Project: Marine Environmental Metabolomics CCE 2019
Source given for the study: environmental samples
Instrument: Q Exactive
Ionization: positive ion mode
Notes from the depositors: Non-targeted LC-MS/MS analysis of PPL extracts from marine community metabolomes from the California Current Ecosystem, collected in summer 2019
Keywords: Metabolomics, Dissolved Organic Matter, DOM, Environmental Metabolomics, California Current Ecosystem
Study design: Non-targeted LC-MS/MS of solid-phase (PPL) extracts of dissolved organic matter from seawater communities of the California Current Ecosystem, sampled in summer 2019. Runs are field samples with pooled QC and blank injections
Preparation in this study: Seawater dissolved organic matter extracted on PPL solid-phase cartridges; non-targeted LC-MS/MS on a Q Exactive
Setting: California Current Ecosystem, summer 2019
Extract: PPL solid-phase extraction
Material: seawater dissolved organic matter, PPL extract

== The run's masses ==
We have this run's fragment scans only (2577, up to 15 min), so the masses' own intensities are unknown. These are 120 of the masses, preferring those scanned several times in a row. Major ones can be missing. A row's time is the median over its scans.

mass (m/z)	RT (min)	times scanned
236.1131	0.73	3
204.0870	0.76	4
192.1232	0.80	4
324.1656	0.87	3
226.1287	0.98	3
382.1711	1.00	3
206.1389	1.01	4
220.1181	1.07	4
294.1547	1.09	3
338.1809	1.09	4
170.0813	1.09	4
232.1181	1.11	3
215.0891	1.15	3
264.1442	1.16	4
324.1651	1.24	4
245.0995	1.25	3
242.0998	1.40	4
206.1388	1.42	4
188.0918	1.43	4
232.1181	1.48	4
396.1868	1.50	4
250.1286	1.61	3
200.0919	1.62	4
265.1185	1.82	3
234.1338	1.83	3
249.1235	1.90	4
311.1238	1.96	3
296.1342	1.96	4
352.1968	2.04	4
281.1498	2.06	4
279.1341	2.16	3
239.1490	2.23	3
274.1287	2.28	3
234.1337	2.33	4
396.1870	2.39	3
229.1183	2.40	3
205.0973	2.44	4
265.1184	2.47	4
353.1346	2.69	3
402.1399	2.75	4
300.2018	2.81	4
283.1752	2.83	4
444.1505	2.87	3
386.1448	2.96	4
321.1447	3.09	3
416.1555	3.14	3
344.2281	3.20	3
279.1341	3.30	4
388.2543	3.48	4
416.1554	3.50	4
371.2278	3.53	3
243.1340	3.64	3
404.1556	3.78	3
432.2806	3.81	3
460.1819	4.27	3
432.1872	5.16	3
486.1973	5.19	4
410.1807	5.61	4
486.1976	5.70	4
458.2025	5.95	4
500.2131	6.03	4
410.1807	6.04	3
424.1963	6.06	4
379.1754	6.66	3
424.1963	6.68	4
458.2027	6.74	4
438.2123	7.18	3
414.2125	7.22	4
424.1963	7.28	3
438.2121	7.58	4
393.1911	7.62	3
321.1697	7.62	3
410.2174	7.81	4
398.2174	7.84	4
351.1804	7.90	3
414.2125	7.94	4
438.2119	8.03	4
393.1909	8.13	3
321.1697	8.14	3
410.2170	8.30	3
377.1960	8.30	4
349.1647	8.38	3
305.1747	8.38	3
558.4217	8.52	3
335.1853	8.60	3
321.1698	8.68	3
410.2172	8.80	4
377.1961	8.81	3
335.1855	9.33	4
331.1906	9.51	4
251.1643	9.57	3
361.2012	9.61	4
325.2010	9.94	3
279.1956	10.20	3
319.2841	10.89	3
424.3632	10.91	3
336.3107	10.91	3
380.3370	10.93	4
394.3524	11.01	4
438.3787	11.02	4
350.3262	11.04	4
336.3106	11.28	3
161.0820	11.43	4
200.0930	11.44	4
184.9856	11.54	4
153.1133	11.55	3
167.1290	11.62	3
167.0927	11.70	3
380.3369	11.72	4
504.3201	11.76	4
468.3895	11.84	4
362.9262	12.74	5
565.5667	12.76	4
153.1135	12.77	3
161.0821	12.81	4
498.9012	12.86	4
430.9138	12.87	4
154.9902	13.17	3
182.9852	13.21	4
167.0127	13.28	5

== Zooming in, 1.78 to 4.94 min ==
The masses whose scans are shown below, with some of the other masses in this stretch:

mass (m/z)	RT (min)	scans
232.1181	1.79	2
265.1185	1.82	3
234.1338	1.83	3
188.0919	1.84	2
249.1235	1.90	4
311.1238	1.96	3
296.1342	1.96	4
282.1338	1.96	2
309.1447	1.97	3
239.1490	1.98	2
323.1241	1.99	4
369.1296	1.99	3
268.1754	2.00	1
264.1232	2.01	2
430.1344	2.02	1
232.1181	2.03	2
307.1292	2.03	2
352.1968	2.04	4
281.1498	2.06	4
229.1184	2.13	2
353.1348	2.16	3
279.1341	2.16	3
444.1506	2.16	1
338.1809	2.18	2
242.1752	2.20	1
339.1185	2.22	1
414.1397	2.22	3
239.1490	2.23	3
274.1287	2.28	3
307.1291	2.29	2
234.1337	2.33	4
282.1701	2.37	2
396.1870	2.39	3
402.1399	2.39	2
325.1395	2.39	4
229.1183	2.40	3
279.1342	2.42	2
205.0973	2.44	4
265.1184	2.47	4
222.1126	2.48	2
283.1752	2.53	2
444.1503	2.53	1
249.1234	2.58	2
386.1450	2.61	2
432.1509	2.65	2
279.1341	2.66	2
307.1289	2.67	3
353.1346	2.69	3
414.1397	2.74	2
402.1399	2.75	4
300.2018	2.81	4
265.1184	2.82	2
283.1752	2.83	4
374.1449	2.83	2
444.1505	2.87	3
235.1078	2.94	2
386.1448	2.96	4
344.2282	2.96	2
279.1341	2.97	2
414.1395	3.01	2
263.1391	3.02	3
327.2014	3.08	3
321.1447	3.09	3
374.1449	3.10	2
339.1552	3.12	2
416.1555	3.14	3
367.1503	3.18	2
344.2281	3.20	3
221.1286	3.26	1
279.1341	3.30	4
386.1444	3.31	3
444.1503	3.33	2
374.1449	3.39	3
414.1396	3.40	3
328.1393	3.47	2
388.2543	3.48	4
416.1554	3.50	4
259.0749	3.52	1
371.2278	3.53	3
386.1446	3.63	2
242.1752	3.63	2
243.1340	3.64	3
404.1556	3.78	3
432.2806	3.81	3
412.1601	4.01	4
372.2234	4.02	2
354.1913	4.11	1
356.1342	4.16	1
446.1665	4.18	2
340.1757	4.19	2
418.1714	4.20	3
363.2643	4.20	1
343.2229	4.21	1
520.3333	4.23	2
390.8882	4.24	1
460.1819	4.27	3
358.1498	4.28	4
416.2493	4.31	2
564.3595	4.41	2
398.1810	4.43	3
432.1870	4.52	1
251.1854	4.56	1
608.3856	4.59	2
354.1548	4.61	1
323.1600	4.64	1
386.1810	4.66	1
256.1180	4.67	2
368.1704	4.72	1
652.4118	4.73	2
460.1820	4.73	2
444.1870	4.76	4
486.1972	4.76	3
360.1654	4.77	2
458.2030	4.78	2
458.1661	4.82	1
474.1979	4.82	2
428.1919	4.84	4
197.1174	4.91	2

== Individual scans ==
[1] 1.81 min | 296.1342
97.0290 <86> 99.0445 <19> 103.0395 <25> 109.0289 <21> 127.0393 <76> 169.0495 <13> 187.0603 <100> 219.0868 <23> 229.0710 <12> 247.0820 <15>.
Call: Ion C11H22NO8+, likely [M+NH4]+ of C11H18O8; structure open.
Assigned peaks: m/z 97.0290 C5H5O2+; m/z 99.0445 C5H7O2+; m/z 103.0395 C4H7O3+; m/z 109.0289 C6H5O2+; m/z 127.0393 C6H7O3+; m/z 169.0495 C8H9O4+; m/z 187.0603 C8H11O5+; m/z 219.0868 C9H15O6+ (loss of C2H7NO2); m/z 229.0710 C10H13O6+; m/z 247.0820 C10H15O7+

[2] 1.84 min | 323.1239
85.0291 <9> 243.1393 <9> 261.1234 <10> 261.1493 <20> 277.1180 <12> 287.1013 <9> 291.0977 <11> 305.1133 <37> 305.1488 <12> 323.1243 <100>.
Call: Ion C15H19N2O6+, likely [M+H]+ of C15H18N2O6; structure open.
Assigned peaks: m/z 85.0291 C4H5O2+; m/z 261.1234 C14H17N2O3+ (loss of CH2O3); m/z 277.1180 C14H17N2O4+ (loss of CH2O2); m/z 291.0977 C14H15N2O5+ (loss of CH4O); m/z 305.1133 C15H17N2O5+ (loss of H2O); m/z 323.1243 precursor

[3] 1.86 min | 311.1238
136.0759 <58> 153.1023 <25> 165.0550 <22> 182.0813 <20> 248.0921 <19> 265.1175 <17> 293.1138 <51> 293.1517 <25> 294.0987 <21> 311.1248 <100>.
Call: Ion C14H19N2O6+, likely [M+H]+ of C14H18N2O6; structure open.
Assigned peaks: m/z 136.0759 C8H10NO+; m/z 153.1023 C8H13N2O+; m/z 165.0550 C9H9O3+; m/z 182.0813 C9H12NO3+; m/z 248.0921 C13H14NO4+ (loss of CH5NO2); m/z 293.1138 C14H17N2O5+ (loss of H2O); m/z 294.0987 C14H16NO6+ (loss of NH3); m/z 311.1248 precursor

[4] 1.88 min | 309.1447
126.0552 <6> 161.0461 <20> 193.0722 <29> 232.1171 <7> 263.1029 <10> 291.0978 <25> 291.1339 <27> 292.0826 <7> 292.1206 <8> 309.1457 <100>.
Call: Ion formula C15H21N2O5+; adduct and structure open. This scan alone may not settle the call.
Assigned peaks: m/z 126.0552 C6H8NO2+; m/z 263.1029 C13H15N2O4+ (loss of C2H6O); m/z 291.1339 C15H19N2O4+ (loss of H2O); m/z 309.1457 precursor

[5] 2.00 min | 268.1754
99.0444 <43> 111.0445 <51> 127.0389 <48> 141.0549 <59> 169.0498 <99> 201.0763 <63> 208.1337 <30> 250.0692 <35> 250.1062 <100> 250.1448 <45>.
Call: Tentative composition C11H26NO6+. This spectrum alone may not be enough to confirm it.

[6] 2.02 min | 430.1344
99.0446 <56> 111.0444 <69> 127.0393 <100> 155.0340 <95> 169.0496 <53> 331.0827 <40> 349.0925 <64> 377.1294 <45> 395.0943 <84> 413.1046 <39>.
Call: Tentative composition C18H24NO11+.
Assigned peaks: m/z 99.0446 C5H7O2+; m/z 111.0444 C6H7O2+; m/z 127.0393 C6H7O3+; m/z 155.0340 C7H7O4+; m/z 169.0496 C8H9O4+; m/z 331.0827 C17H15O7+; m/z 349.0925 C17H17O8+

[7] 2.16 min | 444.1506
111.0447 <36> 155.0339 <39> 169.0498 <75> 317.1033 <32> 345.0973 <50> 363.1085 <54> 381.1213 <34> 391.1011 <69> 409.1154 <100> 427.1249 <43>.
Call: Ion C19H26NO11+, likely [M+NH4]+ of C19H22O11; structure open.
Assigned peaks: m/z 111.0447 C6H7O2+; m/z 155.0339 C7H7O4+; m/z 169.0498 C8H9O4+; m/z 317.1033 C17H17O6+; m/z 345.0973 C18H17O7+; m/z 363.1085 C18H19O8+; m/z 409.1154 C19H21O10+ (loss of H2O + NH3); m/z 427.1249 C19H23O11+ (loss of NH3)

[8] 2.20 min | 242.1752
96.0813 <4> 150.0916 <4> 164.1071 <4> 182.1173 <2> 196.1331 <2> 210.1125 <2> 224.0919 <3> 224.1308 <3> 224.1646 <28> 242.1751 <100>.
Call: Ion C13H24NO3+, likely [M+H]+ of C13H23NO3; structure open.
Assigned peaks: m/z 96.0813 C6H10N+; m/z 164.1071 C10H14NO+; m/z 182.1173 C10H16NO2+ (loss of C3H8O); m/z 196.1331 C11H18NO2+ (loss of C2H6O); m/z 224.1646 C13H22NO2+ (loss of H2O); m/z 242.1751 precursor

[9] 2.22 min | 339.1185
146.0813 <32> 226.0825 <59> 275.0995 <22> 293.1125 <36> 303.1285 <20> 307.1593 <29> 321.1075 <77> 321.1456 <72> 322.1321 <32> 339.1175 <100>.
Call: Ion formula C15H19N2O7+; adduct and structure open. This scan alone may not settle the call.

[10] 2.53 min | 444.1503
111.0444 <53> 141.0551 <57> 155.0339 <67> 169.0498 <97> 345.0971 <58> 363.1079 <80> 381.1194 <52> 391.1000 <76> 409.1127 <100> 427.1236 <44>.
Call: Ion C19H26NO11+, likely [M+NH4]+ of C19H22O11; structure open.
Assigned peaks: m/z 111.0444 C6H7O2+; m/z 141.0551 C7H9O3+; m/z 155.0339 C7H7O4+; m/z 169.0498 C8H9O4+; m/z 345.0971 C18H17O7+; m/z 363.1079 C18H19O8+; m/z 381.1194 C18H21O9+ (loss of CH5NO2); m/z 409.1127 C19H21O10+ (loss of H2O + NH3); m/z 427.1236 C19H23O11+ (loss of NH3)

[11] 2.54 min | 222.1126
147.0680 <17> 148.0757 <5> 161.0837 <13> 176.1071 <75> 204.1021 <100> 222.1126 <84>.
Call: Ion C12H16NO3+, likely [M+H]+ of C12H15NO3; structure open.
Assigned peaks: m/z 147.0680 C9H9NO+•; m/z 148.0757 C9H10NO+ (loss of C3H6O2); m/z 161.0837 C10H11NO+•; m/z 176.1071 C11H14NO+ (loss of CH2O2); m/z 204.1021 C12H14NO2+ (loss of H2O); m/z 222.1126 precursor

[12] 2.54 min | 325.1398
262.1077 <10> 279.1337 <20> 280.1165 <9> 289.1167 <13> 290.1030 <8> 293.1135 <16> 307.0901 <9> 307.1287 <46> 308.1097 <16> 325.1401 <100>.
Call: Ion formula C15H21N2O6+; adduct and structure open.
Assigned peaks: m/z 262.1077 C14H16NO4+ (loss of CH5NO2); m/z 279.1337 C14H19N2O4+ (loss of CH2O2); m/z 290.1030 C15H16NO5+ (loss of H2O + NH3); m/z 293.1135 C14H17N2O5+ (loss of CH4O); m/z 307.1287 C15H19N2O5+ (loss of H2O); m/z 325.1401 precursor

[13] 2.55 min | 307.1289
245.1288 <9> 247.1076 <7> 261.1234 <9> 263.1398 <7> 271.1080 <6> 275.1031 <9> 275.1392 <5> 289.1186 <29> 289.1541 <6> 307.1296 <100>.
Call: Ion formula C15H19N2O5+; adduct and structure open.
Assigned peaks: m/z 245.1288 C14H17N2O2+ (loss of CH2O3); m/z 247.1076 C13H15N2O3+ (loss of C2H4O2); m/z 261.1234 C14H17N2O3+ (loss of CH2O2); m/z 263.1398 C14H19N2O3+ (loss of CO2); m/z 271.1080 C15H15N2O3+ (loss of 2 H2O); m/z 275.1031 C14H15N2O4+ (loss of CH4O); m/z 289.1186 C15H17N2O4+ (loss of H2O); m/z 307.1296 precursor

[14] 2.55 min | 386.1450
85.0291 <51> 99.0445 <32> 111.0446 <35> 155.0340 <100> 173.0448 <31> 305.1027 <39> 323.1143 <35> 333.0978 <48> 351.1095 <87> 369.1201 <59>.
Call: Ion formula C17H24NO9+; adduct and structure open.
Assigned peaks: m/z 85.0291 C4H5O2+; m/z 99.0445 C5H7O2+; m/z 111.0446 C6H7O2+; m/z 155.0340 C7H7O4+; m/z 173.0448 C7H9O5+; m/z 305.1027 C16H17O6+; m/z 323.1143 C16H19O7+ (loss of CH5NO2); m/z 333.0978 C17H17O7+ (loss of 2 H2O + NH3); m/z 351.1095 C17H19O8+ (loss of H2O + NH3); m/z 369.1201 C17H21O9+ (loss of NH3)

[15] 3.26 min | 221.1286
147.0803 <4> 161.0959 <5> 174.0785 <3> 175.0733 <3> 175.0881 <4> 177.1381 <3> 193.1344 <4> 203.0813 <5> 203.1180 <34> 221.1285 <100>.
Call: Ion C12H17N2O2+, likely [M+H]+ of C12H16N2O2; structure open.
Assigned peaks: m/z 147.0803 C10H11O+ (loss of C2H6N2O); m/z 161.0959 C11H13O+ (loss of CH4N2O); m/z 175.0881 C10H11N2O+ (loss of C2H6O); m/z 193.1344 C11H17N2O+ (loss of CO); m/z 203.1180 C12H15N2O+ (loss of H2O); m/z 221.1285 precursor

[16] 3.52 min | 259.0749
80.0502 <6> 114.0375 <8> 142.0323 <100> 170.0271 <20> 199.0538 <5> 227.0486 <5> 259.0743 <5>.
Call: Ion C10H15N2O4S+, likely [M+H]+ of C10H14N2O4S; structure open. Class: Carboxylic acids and derivatives.
Assigned peaks: m/z 80.0502 C5H6N+; m/z 114.0375 C5H8NS+; m/z 142.0323 C6H8NOS+; m/z 170.0271 C7H8NO2S+ (loss of C3H7NO2); m/z 199.0538 C8H11N2O2S+ (loss of C2H4O2); m/z 227.0486 C9H11N2O3S+ (loss of CH4O); m/z 259.0743 precursor

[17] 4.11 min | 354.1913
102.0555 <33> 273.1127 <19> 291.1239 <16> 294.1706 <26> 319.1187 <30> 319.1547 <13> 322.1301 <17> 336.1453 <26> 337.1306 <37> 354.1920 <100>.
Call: Tentative composition C18H28NO6+.
Assigned peaks: m/z 102.0555 C4H8NO2+; m/z 273.1127 C16H17O4+; m/z 291.1239 C16H19O5+; m/z 294.1706 C16H24NO4+ (loss of C2H4O2); m/z 319.1547 C18H23O5+ (loss of H2O + NH3); m/z 354.1920 precursor

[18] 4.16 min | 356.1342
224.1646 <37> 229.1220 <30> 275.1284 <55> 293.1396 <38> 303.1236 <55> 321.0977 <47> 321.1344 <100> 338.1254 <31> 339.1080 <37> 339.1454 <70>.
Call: Ion formula C16H22NO8+; adduct and structure open.
Assigned peaks: m/z 224.1646 C13H22NO2+; m/z 321.0977 C16H17O7+ (loss of H2O + NH3); m/z 338.1254 C16H20NO7+ (loss of H2O); m/z 339.1080 C16H19O8+ (loss of NH3)

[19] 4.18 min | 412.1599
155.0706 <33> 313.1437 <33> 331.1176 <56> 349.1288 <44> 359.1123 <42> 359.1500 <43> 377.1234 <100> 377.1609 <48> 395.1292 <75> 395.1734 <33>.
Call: Ion C19H26NO9+, likely [M+NH4]+ of C19H22O9; structure open.
Assigned peaks: m/z 155.0706 C8H11O3+; m/z 331.1176 C18H19O6+; m/z 349.1288 C18H21O7+ (loss of CH5NO2); m/z 359.1123 C19H19O7+ (loss of 2 H2O + NH3); m/z 377.1234 C19H21O8+ (loss of H2O + NH3)

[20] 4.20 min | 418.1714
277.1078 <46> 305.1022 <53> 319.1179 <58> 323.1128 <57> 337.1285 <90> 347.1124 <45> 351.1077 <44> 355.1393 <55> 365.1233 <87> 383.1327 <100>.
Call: Ion C18H28NO10+, likely [M+NH4]+ of C18H24O10; structure open.
Assigned peaks: m/z 277.1078 C15H17O5+; m/z 305.1022 C16H17O6+; m/z 319.1179 C17H19O6+; m/z 323.1128 C16H19O7+; m/z 337.1285 C17H21O7+; m/z 347.1124 C18H19O7+; m/z 351.1077 C17H19O8+; m/z 355.1393 C17H23O8+ (loss of CH5NO2); m/z 365.1233 C18H21O8+ (loss of 2 H2O + NH3)

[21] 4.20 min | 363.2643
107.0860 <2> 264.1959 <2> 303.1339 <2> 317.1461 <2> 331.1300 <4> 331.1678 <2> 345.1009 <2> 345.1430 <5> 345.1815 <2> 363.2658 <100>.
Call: Tentative composition C21H35N2O3+. This scan alone may not settle the call.

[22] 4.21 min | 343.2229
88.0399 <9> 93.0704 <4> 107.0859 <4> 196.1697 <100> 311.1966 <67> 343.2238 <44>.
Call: Tentative formulas, best first: C17H31N2O5+, score 0.66. Top candidate: [M+H]+ of C17H30N2O5. Assuming C17H31N2O5+: assigned product ions: 311.1966 C16H27N2O4+, 196.1697 C12H22NO+, 107.0859 C8H11+, 93.0704 C7H9+, 88.0399 C3H6NO2+. Neutral losses: CH4O to 311.1966.

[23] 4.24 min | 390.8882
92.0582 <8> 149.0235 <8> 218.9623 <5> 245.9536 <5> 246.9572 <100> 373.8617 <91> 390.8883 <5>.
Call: Tentative formulas, best first: C12H6BrCl2N2O4+, score 0.23. Neutral losses: NH3 to 373.8617.

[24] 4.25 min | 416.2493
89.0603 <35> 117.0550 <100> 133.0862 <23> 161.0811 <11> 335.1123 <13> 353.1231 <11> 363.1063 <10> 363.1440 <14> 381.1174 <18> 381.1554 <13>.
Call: Ion C17H38NO10+, likely [M+NH4]+ of C17H34O10; structure open. This scan alone may not settle the call.
Assigned peaks: m/z 89.0603 C4H9O2+; m/z 117.0550 C5H9O3+; m/z 133.0862 C6H13O3+; m/z 161.0811 C7H13O4+
Candidates for C17H34O10 [M+NH4]+, with the chance of each: COC(=O)COCCOCCOCCOCCOCCOCCOCCO 0.22; other 0.78

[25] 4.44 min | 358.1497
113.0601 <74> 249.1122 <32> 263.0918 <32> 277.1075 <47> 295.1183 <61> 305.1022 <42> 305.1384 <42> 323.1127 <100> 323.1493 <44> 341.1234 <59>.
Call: Ion C16H24NO8+, likely [M+NH4]+ of C16H20O8; structure open.
Assigned peaks: m/z 113.0601 C6H9O2+; m/z 249.1122 C14H17O4+; m/z 263.0918 C14H15O5+; m/z 277.1075 C15H17O5+; m/z 295.1183 C15H19O6+ (loss of CH5NO2); m/z 305.1022 C16H17O6+ (loss of 2 H2O + NH3); m/z 323.1127 C16H19O7+ (loss of H2O + NH3); m/z 341.1234 C16H21O8+ (loss of NH3)

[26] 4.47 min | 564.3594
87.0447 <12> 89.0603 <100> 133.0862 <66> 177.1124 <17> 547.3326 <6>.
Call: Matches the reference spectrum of dodecaethylene glycol. Formula C24H50O13, ion [M+NH4]+, structure C(COCCO)OCCOCCOCCOCCOCCOCCOCCOCCOCCOCCO.
Assigned peaks: m/z 87.0447 C4H7O2+; m/z 89.0603 C4H9O2+ (*CCOCCO); m/z 133.0862 C6H13O3+ (*CCOCCOCCO); m/z 177.1124 C8H17O4+ (*CCOCCOCCOCCO); m/z 547.3326 C24H51O13+ (loss of NH3)

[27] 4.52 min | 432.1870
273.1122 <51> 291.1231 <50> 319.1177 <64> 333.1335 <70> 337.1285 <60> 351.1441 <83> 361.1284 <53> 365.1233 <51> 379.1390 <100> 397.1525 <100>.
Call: Ion C19H30NO10+, likely [M+NH4]+ of C19H26O10; structure open.
Assigned peaks: m/z 273.1122 C16H17O4+; m/z 291.1231 C16H19O5+; m/z 319.1177 C17H19O6+; m/z 333.1335 C18H21O6+; m/z 337.1285 C17H21O7+; m/z 351.1441 C18H23O7+; m/z 361.1284 C19H21O7+; m/z 365.1233 C18H21O8+; m/z 379.1390 C19H23O8+ (loss of 2 H2O + NH3)

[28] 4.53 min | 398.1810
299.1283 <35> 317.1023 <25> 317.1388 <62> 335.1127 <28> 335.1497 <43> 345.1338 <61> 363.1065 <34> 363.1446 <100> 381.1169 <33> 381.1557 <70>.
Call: Ion C19H28NO8+, likely [M+NH4]+ of C19H24O8; structure open.
Assigned peaks: m/z 299.1283 C18H19O4+; m/z 317.1023 C17H17O6+; m/z 317.1388 C18H21O5+; m/z 335.1127 C17H19O7+; m/z 335.1497 C18H23O6+ (loss of CH5NO2); m/z 345.1338 C19H21O6+ (loss of 2 H2O + NH3); m/z 363.1446 C19H23O7+ (loss of H2O + NH3); m/z 381.1557 C19H25O8+ (loss of NH3)

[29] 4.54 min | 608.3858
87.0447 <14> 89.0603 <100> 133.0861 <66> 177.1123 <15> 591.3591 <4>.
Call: Level 3: C26H54O14 | [M+NH4]+ | HO-PEG13-OH or isomer | OCCOCCOCCOCCOCCOCCOCCOCCOCCOCCOCCOCCOCCO.
Assigned peaks: m/z 87.0447 C4H7O2+; m/z 89.0603 C4H9O2+; m/z 133.0861 C6H13O3+; m/z 177.1123 C8H17O4+

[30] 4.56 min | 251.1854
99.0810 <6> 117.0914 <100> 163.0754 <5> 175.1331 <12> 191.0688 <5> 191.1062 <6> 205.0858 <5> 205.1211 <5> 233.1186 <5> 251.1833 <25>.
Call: Ion C12H27O5+, likely [M+H]+ of C12H26O5; structure open.
Assigned peaks: m/z 99.0810 C6H11O+; m/z 117.0914 C6H13O2+; m/z 175.1331 C9H19O3+ (loss of C3H8O2); m/z 251.1833 precursor

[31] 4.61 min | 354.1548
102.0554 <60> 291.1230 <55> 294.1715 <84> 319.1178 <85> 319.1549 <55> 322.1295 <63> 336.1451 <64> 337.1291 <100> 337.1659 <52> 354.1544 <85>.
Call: Ion formula C17H24NO7+; adduct and structure open.
Assigned peaks: m/z 102.0554 C4H8NO2+; m/z 291.1230 C16H19O5+ (loss of CH5NO2); m/z 319.1178 C17H19O6+ (loss of H2O + NH3); m/z 322.1295 C16H20NO6+ (loss of CH4O); m/z 336.1451 C17H22NO6+ (loss of H2O); m/z 337.1291 C17H21O7+ (loss of NH3); m/z 354.1544 precursor

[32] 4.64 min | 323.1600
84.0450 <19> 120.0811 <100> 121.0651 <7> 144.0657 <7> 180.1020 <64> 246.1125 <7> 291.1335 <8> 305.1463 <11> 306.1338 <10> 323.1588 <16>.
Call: Ion formula C16H23N2O5+; adduct and structure open.
Assigned peaks: m/z 84.0450 C4H6NO+; m/z 120.0811 C8H10N+; m/z 121.0651 C8H9O+; m/z 144.0657 C6H10NO3+; m/z 180.1020 C10H14NO2+; m/z 246.1125 C14H16NO3+ (loss of C2H7NO2); m/z 306.1338 C16H20NO5+ (loss of NH3); m/z 323.1588 precursor

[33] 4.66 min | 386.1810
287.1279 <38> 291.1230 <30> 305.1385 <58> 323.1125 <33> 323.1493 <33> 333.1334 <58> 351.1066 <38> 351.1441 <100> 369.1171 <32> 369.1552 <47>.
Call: Ion C18H28NO8+, likely [M+NH4]+ of C18H24O8; structure open.
Assigned peaks: m/z 287.1279 C17H19O4+; m/z 291.1230 C16H19O5+; m/z 305.1385 C17H21O5+; m/z 323.1125 C16H19O7+; m/z 323.1493 C17H23O6+ (loss of CH5NO2); m/z 333.1334 C18H21O6+ (loss of 2 H2O + NH3); m/z 351.1441 C18H23O7+ (loss of H2O + NH3); m/z 369.1552 C18H25O8+ (loss of NH3)

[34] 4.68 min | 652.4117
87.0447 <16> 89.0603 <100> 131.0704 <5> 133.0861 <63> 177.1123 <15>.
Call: Level 3: C28H58O15 | [M+NH4]+ | HO-PEG14-OH or isomer | OCCOCCOCCOCCOCCOCCOCCOCCOCCOCCOCCOCCOCCOCCO.
Assigned peaks: m/z 87.0447 C4H7O2+; m/z 89.0603 C4H9O2+; m/z 131.0704 C6H11O3+; m/z 133.0861 C6H13O3+; m/z 177.1123 C8H17O4+

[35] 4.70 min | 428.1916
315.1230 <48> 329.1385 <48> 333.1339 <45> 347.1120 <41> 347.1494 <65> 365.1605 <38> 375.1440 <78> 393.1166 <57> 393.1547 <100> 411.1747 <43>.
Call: Ion C20H30NO9+, likely [M+NH4]+ of C20H26O9; structure open.
Assigned peaks: m/z 315.1230 C18H19O5+; m/z 329.1385 C19H21O5+; m/z 333.1339 C18H21O6+; m/z 347.1494 C19H23O6+; m/z 365.1605 C19H25O7+ (loss of CH5NO2); m/z 375.1440 C20H23O7+ (loss of 2 H2O + NH3); m/z 393.1547 C20H25O8+ (loss of H2O + NH3)

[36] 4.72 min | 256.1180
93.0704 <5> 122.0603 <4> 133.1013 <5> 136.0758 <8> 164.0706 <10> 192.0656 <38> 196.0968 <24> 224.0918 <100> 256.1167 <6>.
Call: Ion C12H18NO5+, likely [M+H]+ of C12H17NO5; structure open.
Assigned peaks: m/z 93.0704 C7H9+; m/z 122.0603 C7H8NO+; m/z 133.1013 C10H13+; m/z 136.0758 C8H10NO+; m/z 164.0706 C9H10NO2+ (loss of C3H8O3); m/z 192.0656 C10H10NO3+; m/z 196.0968 C10H14NO3+ (loss of C2H4O2); m/z 224.0918 C11H14NO4+ (loss of CH4O); m/z 256.1167 precursor
Candidates for C12H17NO5 [M+H]+, with the chance of each: COC(=O)CCC1(C)C=C(CC(=O)OC)NC1=O 0.08; COC(=O)C=C1CNC(=O)C1(C)CCC(=O)OC 0.06; COC(=O)CCC1C(=O)NC2(C)OC(=O)CC12C 0.04; other 0.82

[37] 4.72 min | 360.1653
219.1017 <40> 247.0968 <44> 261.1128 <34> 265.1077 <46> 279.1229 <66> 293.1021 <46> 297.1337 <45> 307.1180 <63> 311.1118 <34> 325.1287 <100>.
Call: Ion C16H26NO8+, likely [M+NH4]+ of C16H22O8; structure open.
Assigned peaks: m/z 219.1017 C13H15O3+; m/z 247.0968 C14H15O4+; m/z 261.1128 C15H17O4+; m/z 265.1077 C14H17O5+; m/z 279.1229 C15H19O5+; m/z 293.1021 C15H17O6+; m/z 297.1337 C15H21O6+ (loss of CH5NO2); m/z 307.1180 C16H19O6+ (loss of 2 H2O + NH3); m/z 325.1287 C16H21O7+ (loss of H2O + NH3)

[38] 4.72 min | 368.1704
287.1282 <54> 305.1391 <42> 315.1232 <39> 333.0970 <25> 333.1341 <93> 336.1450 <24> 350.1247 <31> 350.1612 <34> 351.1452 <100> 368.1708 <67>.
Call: Ion formula C18H26NO7+; adduct and structure open.
Assigned peaks: m/z 287.1282 C17H19O4+; m/z 305.1391 C17H21O5+ (loss of CH5NO2); m/z 315.1232 C18H19O5+ (loss of 2 H2O + NH3); m/z 333.1341 C18H21O6+ (loss of H2O + NH3); m/z 336.1450 C17H22NO6+ (loss of CH4O); m/z 350.1612 C18H24NO6+ (loss of H2O); m/z 351.1452 C18H23O7+ (loss of NH3); m/z 368.1708 precursor

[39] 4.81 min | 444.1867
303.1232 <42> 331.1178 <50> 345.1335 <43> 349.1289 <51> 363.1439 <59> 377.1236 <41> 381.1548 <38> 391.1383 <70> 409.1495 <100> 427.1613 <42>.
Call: Ion C20H30NO10+, likely [M+NH4]+ of C20H26O10; structure open.
Assigned peaks: m/z 303.1232 C17H19O5+; m/z 331.1178 C18H19O6+; m/z 345.1335 C19H21O6+; m/z 349.1289 C18H21O7+; m/z 363.1439 C19H23O7+; m/z 377.1236 C19H21O8+; m/z 381.1548 C19H25O8+ (loss of CH5NO2); m/z 391.1383 C20H23O8+ (loss of 2 H2O + NH3); m/z 409.1495 C20H25O9+ (loss of H2O + NH3); m/z 427.1613 C20H27O10+ (loss of NH3)

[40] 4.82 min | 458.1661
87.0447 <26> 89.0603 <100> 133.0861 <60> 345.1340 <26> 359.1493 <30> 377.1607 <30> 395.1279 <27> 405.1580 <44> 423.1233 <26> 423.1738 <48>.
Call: Tentative composition C20H28NO11+.
Assigned peaks: m/z 87.0447 C4H7O2+; m/z 89.0603 C4H9O2+; m/z 133.0861 C6H13O3+; m/z 345.1340 C19H21O6+

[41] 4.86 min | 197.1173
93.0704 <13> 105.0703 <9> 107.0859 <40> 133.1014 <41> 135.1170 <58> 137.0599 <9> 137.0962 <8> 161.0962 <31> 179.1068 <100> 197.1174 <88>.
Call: [M+H]+ of Loliolide (C11H16O3); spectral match. CC1(C)CC(O)CC2(C)OC(=O)C=C12.
Assigned peaks: m/z 93.0704 C7H9+; m/z 105.0703 C8H9+ (loss of C3H8O3); m/z 107.0859 C8H11+ (loss of C3H6O3); m/z 133.1014 C10H13+ (loss of CH2O2 + H2O); m/z 135.1170 C10H15+ (loss of CH2O3); m/z 137.0599 C8H9O2+ (loss of C3H8O); m/z 137.0962 C9H13O+ (loss of C2H4O2); m/z 161.0962 C11H13O+ (loss of 2 H2O); m/z 179.1068 C11H15O2+ (loss of H2O); m/z 197.1174 precursor

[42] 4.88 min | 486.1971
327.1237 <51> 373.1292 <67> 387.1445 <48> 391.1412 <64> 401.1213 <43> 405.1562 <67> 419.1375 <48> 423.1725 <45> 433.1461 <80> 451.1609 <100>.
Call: Ion C22H32NO11+, likely [M+NH4]+ of C22H28O11; structure open.
Assigned peaks: m/z 327.1237 C19H19O5+; m/z 373.1292 C20H21O7+; m/z 387.1445 C21H23O7+; m/z 391.1412 C20H23O8+; m/z 405.1562 C21H25O8+; m/z 451.1609 C22H27O10+ (loss of H2O + NH3)

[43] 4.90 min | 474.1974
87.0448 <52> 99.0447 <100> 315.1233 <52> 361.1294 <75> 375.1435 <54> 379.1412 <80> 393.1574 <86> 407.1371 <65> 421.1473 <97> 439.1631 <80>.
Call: Ion formula C21H32NO11+; adduct and structure open.
Assigned peaks: m/z 87.0448 C4H7O2+; m/z 99.0447 C5H7O2+; m/z 315.1233 C18H19O5+; m/z 361.1294 C19H21O7+; m/z 375.1435 C20H23O7+; m/z 379.1412 C19H23O8+; m/z 439.1631 C21H27O10+ (loss of H2O + NH3)

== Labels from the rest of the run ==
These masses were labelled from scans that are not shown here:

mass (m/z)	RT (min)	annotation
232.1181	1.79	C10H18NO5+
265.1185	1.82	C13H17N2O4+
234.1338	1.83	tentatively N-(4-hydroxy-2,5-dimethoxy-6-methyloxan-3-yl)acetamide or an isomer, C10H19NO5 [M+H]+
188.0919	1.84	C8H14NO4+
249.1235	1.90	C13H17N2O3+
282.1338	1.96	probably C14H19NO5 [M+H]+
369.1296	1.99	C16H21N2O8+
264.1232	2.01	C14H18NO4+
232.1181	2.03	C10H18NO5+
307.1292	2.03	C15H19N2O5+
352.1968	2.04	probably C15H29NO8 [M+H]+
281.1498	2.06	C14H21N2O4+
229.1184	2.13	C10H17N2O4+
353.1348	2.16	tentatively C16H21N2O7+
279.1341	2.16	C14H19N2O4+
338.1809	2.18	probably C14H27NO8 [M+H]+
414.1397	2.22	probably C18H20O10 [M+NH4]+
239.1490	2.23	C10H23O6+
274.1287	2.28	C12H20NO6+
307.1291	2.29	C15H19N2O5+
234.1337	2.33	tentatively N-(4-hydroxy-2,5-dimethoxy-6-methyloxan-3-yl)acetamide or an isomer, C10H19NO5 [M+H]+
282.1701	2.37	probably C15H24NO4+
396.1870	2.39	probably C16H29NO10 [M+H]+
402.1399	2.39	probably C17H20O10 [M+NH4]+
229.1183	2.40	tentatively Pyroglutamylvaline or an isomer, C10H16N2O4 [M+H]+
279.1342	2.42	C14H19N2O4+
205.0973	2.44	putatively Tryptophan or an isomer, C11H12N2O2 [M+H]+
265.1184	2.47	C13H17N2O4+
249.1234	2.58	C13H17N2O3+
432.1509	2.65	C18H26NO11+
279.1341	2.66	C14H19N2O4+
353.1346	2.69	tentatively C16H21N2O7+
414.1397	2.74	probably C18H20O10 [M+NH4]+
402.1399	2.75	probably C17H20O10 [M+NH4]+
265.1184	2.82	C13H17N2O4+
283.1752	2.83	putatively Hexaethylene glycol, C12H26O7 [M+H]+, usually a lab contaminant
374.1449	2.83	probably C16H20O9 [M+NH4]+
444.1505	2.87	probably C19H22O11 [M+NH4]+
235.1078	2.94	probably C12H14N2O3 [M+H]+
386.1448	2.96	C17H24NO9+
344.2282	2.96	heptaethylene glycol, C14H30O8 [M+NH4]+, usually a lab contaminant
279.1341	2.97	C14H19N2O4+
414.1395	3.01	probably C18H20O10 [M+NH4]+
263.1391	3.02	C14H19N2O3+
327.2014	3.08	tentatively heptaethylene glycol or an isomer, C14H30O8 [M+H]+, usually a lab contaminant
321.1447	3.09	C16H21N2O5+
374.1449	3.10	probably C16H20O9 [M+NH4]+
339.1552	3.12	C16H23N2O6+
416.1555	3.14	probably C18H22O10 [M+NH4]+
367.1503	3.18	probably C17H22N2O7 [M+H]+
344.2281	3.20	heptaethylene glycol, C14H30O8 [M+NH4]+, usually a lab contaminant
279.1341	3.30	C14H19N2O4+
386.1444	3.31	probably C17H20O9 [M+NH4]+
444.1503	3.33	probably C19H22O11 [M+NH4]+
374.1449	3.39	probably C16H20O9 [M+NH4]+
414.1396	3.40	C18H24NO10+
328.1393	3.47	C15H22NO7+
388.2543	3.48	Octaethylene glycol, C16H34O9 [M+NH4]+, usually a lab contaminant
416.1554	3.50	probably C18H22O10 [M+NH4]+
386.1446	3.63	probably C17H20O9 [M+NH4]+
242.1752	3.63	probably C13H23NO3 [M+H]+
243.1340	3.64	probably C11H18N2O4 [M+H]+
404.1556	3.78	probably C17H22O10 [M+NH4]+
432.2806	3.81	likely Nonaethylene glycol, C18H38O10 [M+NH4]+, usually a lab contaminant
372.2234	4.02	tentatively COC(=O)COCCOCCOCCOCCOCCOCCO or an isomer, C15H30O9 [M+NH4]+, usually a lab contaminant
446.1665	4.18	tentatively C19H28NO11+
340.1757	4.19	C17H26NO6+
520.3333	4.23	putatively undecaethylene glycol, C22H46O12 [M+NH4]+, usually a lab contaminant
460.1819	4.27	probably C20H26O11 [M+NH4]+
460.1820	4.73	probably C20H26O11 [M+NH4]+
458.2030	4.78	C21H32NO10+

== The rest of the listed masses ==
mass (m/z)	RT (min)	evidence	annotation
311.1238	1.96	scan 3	probably C14H18N2O6 [M+H]+
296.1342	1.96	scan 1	probably C11H18O8 [M+NH4]+
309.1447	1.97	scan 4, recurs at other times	probably C15H21N2O5+ (perhaps background, or a peak's tail)
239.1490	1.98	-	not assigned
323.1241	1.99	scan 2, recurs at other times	probably C15H18N2O6 [M+H]+ (perhaps background, or a peak's tail)
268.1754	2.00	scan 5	tentatively C11H26NO6+
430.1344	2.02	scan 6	tentatively C18H24NO11+
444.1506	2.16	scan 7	probably C19H22O11 [M+NH4]+
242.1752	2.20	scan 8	probably C13H23NO3 [M+H]+
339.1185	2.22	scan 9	probably C15H19N2O7+
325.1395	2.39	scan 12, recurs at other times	C15H21N2O6+ (perhaps background, or a peak's tail)
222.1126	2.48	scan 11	probably C12H15NO3 [M+H]+
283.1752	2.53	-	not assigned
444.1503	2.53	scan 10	probably C19H22O11 [M+NH4]+
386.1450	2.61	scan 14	C17H24NO9+
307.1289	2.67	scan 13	C15H19N2O5+
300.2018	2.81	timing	probably [M+NH4]+ of the molecule that gives 283.1752 (putatively Hexaethylene glycol), usually a lab contaminant
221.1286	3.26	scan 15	probably C12H16N2O2 [M+H]+
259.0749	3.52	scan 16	probably C10H14N2O4S [M+H]+
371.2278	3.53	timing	probably [M+H]+ of the molecule that gives 388.2543 (Octaethylene glycol), usually a lab contaminant
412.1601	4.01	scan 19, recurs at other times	probably C19H22O9 [M+NH4]+ (perhaps background, or a peak's tail)
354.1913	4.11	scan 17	tentatively C18H28NO6+
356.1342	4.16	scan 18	C16H22NO8+
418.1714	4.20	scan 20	probably C18H24O10 [M+NH4]+
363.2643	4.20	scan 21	tentatively C21H35N2O3+
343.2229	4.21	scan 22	not assigned
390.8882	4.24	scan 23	not assigned
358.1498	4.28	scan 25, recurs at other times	probably C16H20O8 [M+NH4]+ (perhaps background, or a peak's tail)
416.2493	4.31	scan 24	probably C17H34O10 [M+NH4]+
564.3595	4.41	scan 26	putatively dodecaethylene glycol, C24H50O13 [M+NH4]+, usually a lab contaminant
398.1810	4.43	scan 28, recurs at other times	probably C19H24O8 [M+NH4]+ (perhaps background, or a peak's tail)
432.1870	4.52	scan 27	probably C19H26O10 [M+NH4]+
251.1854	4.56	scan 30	probably C12H26O5 [M+H]+
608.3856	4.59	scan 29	tentatively HO-PEG13-OH or an isomer, C26H54O14 [M+NH4]+, usually a lab contaminant
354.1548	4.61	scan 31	C17H24NO7+
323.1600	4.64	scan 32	C16H23N2O5+
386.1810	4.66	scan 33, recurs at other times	probably C18H24O8 [M+NH4]+ (perhaps background, or a peak's tail)
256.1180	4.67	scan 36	probably C12H17NO5 [M+H]+
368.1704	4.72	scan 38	C18H26NO7+
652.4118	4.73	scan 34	tentatively HO-PEG14-OH or an isomer, C28H58O15 [M+NH4]+, usually a lab contaminant
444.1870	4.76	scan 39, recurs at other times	probably C20H26O10 [M+NH4]+ (perhaps background, or a peak's tail)
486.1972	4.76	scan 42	probably C22H28O11 [M+NH4]+
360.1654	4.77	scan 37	probably C16H22O8 [M+NH4]+
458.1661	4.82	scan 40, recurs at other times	tentatively C20H28NO11+ (perhaps background, or a peak's tail)
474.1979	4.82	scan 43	C21H32NO11+
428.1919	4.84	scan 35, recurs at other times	probably C20H26O9 [M+NH4]+ (perhaps background, or a peak's tail)
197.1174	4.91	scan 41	putatively Loliolide, C11H16O3 [M+H]+

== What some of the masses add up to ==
- At 2.83 min, 2 masses probably come from one molecule, putatively Hexaethylene glycol (C12H26O7), usually a lab contaminant: 283.1752 [M+H]+ and 300.2018 [M+NH4]+.
- At 3.48 min, 2 masses probably come from one molecule, Octaethylene glycol (C16H34O9), usually a lab contaminant: 388.2543 [M+NH4]+ and 371.2278 [M+H]+.